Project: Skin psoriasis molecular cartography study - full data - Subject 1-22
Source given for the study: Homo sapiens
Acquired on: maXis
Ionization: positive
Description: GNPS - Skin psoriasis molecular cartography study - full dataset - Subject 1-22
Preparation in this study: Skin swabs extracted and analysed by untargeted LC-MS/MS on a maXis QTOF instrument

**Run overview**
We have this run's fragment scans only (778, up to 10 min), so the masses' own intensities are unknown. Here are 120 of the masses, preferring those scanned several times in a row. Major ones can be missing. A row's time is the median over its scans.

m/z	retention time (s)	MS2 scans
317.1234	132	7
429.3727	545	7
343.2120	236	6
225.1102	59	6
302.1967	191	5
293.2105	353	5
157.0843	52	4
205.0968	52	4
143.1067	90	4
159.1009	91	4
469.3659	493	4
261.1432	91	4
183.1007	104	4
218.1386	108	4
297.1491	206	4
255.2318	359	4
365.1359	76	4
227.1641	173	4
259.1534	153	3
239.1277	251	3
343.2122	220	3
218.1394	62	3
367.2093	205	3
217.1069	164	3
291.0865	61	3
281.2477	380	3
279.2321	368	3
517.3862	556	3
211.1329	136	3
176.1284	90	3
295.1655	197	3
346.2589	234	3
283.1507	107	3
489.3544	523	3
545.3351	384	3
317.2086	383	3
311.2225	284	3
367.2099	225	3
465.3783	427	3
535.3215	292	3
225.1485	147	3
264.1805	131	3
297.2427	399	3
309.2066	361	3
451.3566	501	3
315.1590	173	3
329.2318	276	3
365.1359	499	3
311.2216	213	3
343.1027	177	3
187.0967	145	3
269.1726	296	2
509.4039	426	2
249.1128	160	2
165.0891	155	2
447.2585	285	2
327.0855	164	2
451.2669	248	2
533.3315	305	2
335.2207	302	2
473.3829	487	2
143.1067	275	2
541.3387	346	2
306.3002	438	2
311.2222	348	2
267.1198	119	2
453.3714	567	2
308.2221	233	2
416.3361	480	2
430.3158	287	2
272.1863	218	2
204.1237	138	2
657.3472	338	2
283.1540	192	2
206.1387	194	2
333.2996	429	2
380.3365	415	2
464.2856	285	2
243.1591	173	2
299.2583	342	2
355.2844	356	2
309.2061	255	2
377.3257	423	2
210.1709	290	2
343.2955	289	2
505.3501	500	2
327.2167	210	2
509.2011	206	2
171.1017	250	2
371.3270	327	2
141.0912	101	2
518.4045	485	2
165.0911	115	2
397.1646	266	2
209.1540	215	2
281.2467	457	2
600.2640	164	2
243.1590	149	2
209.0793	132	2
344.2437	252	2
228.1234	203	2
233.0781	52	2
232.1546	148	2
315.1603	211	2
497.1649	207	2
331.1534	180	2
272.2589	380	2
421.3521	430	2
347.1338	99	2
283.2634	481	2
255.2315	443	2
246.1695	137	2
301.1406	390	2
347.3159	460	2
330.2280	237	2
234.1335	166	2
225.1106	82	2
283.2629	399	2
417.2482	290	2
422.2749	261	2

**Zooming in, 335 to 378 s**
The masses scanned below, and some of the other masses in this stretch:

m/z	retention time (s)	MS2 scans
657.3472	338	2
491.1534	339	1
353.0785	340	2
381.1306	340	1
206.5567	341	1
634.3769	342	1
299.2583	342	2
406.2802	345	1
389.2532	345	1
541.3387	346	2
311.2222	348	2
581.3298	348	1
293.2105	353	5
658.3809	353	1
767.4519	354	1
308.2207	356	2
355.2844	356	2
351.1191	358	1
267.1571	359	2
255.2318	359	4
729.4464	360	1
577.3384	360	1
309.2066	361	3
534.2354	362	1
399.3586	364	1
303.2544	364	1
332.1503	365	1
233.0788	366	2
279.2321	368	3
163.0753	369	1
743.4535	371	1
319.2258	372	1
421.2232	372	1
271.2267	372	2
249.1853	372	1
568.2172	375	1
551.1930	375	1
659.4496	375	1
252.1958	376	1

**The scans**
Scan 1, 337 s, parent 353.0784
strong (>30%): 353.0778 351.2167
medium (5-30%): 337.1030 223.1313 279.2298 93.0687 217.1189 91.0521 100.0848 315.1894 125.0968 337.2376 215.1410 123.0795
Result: Tentative composition C18H18KO5+. This ion alone may not settle the call. Much of the strong signal is not assigned to this ion.

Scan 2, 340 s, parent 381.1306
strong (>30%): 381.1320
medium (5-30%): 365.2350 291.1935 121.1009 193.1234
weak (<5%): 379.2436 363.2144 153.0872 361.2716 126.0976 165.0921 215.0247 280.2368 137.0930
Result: Tentative composition C20H22NaO6+.

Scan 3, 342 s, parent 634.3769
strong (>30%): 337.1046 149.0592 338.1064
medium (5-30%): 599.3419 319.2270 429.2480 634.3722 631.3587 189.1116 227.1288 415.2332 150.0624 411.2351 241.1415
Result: Tentative composition C31H56NO12+.
Annotated peaks: 634.3722 precursor; 599.3419 C31H51O11+ loss of H2O + NH3; 429.2480 C22H37O8+; 415.2332 C21H35O8+; 411.2351 C22H35O7+; 337.1046 C20H17O5+; 319.2270 C20H31O3+; 241.1415 C13H21O4+; 227.1288 C12H19O4+; 189.1116 C9H17O4+; 149.0592 C9H9O2+

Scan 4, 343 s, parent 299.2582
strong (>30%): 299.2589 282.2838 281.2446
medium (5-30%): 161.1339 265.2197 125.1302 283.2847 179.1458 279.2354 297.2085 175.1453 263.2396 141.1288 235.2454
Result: Tentative composition C18H35O3+. This scan alone may not settle the call. Much of the strong signal is not assigned to this ion.

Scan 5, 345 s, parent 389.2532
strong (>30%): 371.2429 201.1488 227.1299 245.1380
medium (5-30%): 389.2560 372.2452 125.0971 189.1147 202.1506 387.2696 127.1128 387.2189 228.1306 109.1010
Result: Tentative composition C20H37O7+.
Annotated peaks: 389.2560 precursor; 371.2429 C20H35O6+ loss of H2O; 245.1380 C12H21O5+; 201.1488 C11H21O3+; 127.1128 C8H15O+; 125.0971 C8H13O+; 109.1010 C8H13+

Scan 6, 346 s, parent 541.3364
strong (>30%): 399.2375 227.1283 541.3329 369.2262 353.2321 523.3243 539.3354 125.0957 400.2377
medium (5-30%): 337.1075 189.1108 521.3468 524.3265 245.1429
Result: Mass differences fit H2O to 523.3243.

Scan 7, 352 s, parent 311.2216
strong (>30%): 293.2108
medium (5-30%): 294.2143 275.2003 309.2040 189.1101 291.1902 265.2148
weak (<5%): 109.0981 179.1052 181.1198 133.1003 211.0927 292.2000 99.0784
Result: C18H31O4+; most likely C18H30O4 as [M+H]+. No structure assigned. Estimated probability 0.84.
Annotated peaks: 293.2108 C18H29O3+ loss of H2O; 275.2003 C18H27O2+ loss of 2 H2O; 265.2148 C17H29O2+ loss of CH2O2; 179.1052 C11H15O2+; 133.1003 C10H13+
Candidates for C18H30O4 [M+H]+, with the chance of each: Plymuthipyranone B, CCCCCCCCCC1CC(=O)C(=C(O)CCC)C(=O)O1, p=0.04; none of these, p=0.96

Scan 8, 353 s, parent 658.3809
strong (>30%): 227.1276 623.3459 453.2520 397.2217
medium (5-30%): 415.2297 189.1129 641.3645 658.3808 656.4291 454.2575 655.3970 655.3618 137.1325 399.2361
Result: C33H56NO12+; most likely C33H52O12 as [M+NH4]+. No structure assigned. This scan alone may not settle the call. Estimated probability 0.86.
Annotated peaks: 658.3808 precursor; 623.3459 C33H51O11+ loss of H2O + NH3; 415.2297 C21H35O8+; 399.2361 C21H35O7+; 397.2217 C21H33O7+; 227.1276 C12H19O4+; 189.1129 C9H17O4+; 137.1325 C10H17+

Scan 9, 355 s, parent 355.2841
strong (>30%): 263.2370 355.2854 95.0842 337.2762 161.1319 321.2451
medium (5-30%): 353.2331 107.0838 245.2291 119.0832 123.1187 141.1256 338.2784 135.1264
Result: Ion formula C21H39O4+; adduct and structure open. This scan alone may not settle the call.

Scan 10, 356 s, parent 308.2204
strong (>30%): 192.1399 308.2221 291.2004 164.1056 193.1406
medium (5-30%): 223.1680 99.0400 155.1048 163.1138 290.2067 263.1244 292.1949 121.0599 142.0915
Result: Tentative composition C18H30NO3+.

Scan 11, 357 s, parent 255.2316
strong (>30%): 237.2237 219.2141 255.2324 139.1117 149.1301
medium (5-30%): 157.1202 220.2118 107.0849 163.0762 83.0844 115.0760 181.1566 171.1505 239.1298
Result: Ion formula C16H31O2+; adduct and structure open.

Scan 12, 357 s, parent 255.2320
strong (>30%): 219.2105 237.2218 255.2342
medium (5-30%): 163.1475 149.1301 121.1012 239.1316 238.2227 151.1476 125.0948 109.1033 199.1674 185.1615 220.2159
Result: Ion formula C16H31O2+; adduct and structure open. Estimated probability 1.00.
Annotated peaks: 255.2342 precursor; 237.2218 C16H29O+ loss of H2O; 219.2105 C16H27+ loss of 2 H2O; 151.1476 C11H19+; 125.0948 C8H13O+; 121.1012 C9H13+

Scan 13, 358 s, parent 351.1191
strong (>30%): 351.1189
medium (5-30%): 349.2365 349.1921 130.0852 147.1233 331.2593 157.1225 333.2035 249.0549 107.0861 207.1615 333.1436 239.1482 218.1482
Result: By mass alone: 147.1233 C5H15N4O+, 107.0861 C8H11+.

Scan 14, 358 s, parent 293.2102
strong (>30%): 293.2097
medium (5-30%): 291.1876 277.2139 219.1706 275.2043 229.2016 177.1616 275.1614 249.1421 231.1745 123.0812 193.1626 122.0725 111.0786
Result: Tentative composition C18H29O3+. This scan alone may not settle the call.

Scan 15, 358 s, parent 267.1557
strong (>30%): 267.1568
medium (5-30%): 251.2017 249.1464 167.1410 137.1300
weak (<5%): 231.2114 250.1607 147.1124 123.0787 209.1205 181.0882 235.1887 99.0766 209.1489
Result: Mass differences fit H2O to 249.1464. By mass alone: 147.1124 C6H15N2O2+.

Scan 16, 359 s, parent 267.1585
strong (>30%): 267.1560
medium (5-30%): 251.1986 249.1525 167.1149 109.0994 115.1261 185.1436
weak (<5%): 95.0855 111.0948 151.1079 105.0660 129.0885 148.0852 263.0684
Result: By mass alone: 95.0855 C7H11+.

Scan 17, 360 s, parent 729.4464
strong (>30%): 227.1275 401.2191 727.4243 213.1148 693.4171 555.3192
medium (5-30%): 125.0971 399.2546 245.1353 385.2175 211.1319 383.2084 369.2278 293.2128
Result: By mass alone: 125.0971 C8H13O+.

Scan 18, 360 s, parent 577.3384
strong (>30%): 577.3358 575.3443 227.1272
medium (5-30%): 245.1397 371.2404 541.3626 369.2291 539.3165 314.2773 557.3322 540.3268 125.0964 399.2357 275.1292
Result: Mass differences fit HF to 557.3322, HCl to 541.3626.

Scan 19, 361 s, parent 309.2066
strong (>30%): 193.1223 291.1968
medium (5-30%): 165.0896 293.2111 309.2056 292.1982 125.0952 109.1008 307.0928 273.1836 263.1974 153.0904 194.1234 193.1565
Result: Ion formula C18H29O4+; adduct and structure open. Estimated probability 1.00.
Annotated peaks: 309.2056 precursor; 291.1968 C18H27O3+ loss of H2O; 273.1836 C18H25O2+ loss of 2 H2O; 193.1223 C12H17O2+; 165.0896 C10H13O2+; 153.0904 C9H13O2+; 125.0952 C8H13O+; 109.1008 C8H13+

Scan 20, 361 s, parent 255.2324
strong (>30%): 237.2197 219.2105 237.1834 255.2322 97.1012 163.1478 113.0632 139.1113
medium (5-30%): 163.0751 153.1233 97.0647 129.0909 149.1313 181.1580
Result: Ion formula C16H31O2+; adduct and structure open. Estimated probability 0.99.
Annotated peaks: 255.2322 precursor; 237.2197 C16H29O+ loss of H2O; 219.2105 C16H27+ loss of 2 H2O; 181.1580 C12H21O+ loss of C4H10O; 139.1113 C9H15O+; 129.0909 C7H13O2+; 97.1012 C7H13+; 97.0647 C6H9O+

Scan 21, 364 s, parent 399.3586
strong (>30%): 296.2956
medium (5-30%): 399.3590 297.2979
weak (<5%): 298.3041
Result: [M+H]+ of C23H46N2O3; probably pendecamaine, CCCCCCCCCCCCCCCC(=O)NCCC[N+](C)(C)CC(=O)[O-] or a near isomer. Estimated probability 0.80. Class: Carboxylic acids and derivatives.
Annotated peaks: 399.3590 precursor; 296.2956 C19H38NO+

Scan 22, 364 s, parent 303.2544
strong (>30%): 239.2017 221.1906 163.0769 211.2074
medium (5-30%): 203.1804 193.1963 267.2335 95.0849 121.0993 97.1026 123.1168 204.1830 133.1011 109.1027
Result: Ion formula C17H35O4+; adduct and structure open. This scan alone may not settle the call. Estimated probability 0.95.
Annotated peaks: 267.2335 C17H31O2+ loss of 2 H2O; 239.2017 C15H27O2+; 221.1906 C15H25O+; 203.1804 C15H23+; 193.1963 C14H25+; 133.1011 C10H13+; 123.1168 C9H15+; 95.0849 C7H11+

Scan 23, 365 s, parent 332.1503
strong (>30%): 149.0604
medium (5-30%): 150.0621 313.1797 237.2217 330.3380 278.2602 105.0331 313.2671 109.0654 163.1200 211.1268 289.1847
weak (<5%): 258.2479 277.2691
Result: Tentative composition C18H22NO5+. Estimated probability 0.60.
Annotated peaks: 149.0604 C9H9O2+; 109.0654 C7H9O+; 105.0331 C7H5O+

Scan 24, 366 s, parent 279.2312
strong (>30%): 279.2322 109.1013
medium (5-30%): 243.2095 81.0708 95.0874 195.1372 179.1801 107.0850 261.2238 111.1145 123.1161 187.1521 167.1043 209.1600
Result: Ion formula C18H31O2+; adduct and structure open.

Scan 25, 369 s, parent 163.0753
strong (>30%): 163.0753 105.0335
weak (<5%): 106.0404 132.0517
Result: C10H11O2+; most likely C10H10O2 as [M+H]+. No structure assigned. Estimated probability 0.85.
Annotated peaks: 163.0753 precursor; 105.0335 C7H5O+ loss of C3H6O
Candidates for C10H10O2 [M+H]+, with the chance of each: Allyl benzoate, C=CCOC(=O)c1ccccc1, p=0.35; Benzoylacetone, CC(=O)CC(=O)c1ccccc1, p=0.09; 1-hexa-1,3,5-triynoxybutan-2-ol, C#CC#CC#COCC(O)CC, p=0.06; none of these, p=0.50

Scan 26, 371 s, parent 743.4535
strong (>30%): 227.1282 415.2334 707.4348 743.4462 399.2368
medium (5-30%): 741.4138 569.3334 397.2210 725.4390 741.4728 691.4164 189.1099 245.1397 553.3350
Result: Mass differences fit H2O to 725.4390, 2 H2O to 707.4348.

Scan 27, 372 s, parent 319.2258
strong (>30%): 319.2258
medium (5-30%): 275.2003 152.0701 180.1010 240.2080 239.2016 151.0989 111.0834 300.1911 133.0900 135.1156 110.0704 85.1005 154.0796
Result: Tentative composition C20H31O3+. This scan alone may not settle the call.

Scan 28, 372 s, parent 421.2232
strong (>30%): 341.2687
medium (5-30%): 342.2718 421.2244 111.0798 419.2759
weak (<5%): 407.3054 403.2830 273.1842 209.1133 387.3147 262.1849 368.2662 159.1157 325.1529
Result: Tentative composition C18H38NaO7S+. This scan alone may not settle the call.

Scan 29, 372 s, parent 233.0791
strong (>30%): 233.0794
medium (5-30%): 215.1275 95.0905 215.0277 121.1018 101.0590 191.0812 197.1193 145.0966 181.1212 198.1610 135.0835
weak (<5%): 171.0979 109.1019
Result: By mass alone: 145.0966 C6H13N2O2+, 121.1018 C9H13+, 109.1019 C8H13+.

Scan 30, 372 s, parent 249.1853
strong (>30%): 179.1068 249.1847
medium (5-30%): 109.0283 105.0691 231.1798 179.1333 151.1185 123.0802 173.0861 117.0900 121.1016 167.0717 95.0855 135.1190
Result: C16H25O2+; most likely C16H24O2 as [M+H]+. No structure assigned. Estimated probability 0.72.
Annotated peaks: 249.1847 precursor; 179.1068 C11H15O2+ loss of C5H10; 123.0802 C8H11O+; 121.1016 C9H13+; 117.0900 C6H13O2+; 109.0283 C6H5O2+; 105.0691 C8H9+; 95.0855 C7H11+

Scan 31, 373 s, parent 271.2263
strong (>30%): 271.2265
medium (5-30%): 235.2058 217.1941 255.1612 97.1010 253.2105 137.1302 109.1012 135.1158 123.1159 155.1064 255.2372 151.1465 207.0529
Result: Ion formula C16H31O3+; adduct and structure open.

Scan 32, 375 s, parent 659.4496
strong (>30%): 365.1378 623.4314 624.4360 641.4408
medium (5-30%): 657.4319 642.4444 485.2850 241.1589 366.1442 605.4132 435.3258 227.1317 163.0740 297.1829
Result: Mass differences fit H2O to 641.4408, 2 H2O to 623.4314.

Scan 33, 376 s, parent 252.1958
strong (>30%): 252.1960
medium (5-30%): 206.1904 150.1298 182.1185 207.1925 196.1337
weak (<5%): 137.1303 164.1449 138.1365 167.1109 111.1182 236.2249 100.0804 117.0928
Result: Ion formula C15H26NO2+; adduct and structure open.

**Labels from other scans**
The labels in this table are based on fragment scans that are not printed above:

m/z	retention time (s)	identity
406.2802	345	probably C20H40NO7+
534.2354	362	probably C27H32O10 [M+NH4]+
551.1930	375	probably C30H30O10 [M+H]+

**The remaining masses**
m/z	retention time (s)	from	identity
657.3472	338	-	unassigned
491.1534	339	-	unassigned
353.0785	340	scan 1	tentatively C18H18KO5+ (the spectrum may be mixed)
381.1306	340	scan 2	tentatively C20H22NaO6+
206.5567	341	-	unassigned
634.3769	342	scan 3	tentatively C31H56NO12+
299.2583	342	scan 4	tentatively C18H35O3+ (the spectrum may be mixed)
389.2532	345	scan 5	tentatively C20H37O7+
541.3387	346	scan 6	unassigned
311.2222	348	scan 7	probably C18H30O4 [M+H]+
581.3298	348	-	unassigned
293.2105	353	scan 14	tentatively C18H29O3+
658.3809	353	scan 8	probably C33H52O12 [M+NH4]+
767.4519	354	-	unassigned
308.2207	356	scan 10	tentatively C18H30NO3+
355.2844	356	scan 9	probably C21H39O4+
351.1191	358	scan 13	unassigned
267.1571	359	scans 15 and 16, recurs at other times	unassigned (perhaps background, or a peak's tail)
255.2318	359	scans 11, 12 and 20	probably C16H31O2+
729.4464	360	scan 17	unassigned
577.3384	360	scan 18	unassigned
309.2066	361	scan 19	C18H29O4+
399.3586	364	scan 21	likely pendecamaine or an isomer, C23H46N2O3 [M+H]+, usually a lab contaminant
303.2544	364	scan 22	probably C17H35O4+
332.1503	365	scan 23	tentatively C18H22NO5+
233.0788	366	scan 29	unassigned
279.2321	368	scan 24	probably C18H31O2+
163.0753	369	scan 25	probably C10H10O2 [M+H]+
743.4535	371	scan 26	unassigned
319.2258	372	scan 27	tentatively C20H31O3+
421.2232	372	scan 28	tentatively C18H38NaO7S+
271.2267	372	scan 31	probably C16H31O3+
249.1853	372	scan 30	probably C16H24O2 [M+H]+
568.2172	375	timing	probably [M+NH4]+ of the molecule that gives 551.1930 (C30H30O10)
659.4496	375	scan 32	unassigned
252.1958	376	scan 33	probably C15H26NO2+

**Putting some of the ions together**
- At 375 s, 2 masses probably come from one molecule, C30H30O10: 551.1930 [M+H]+ and 568.2172 [M+NH4]+.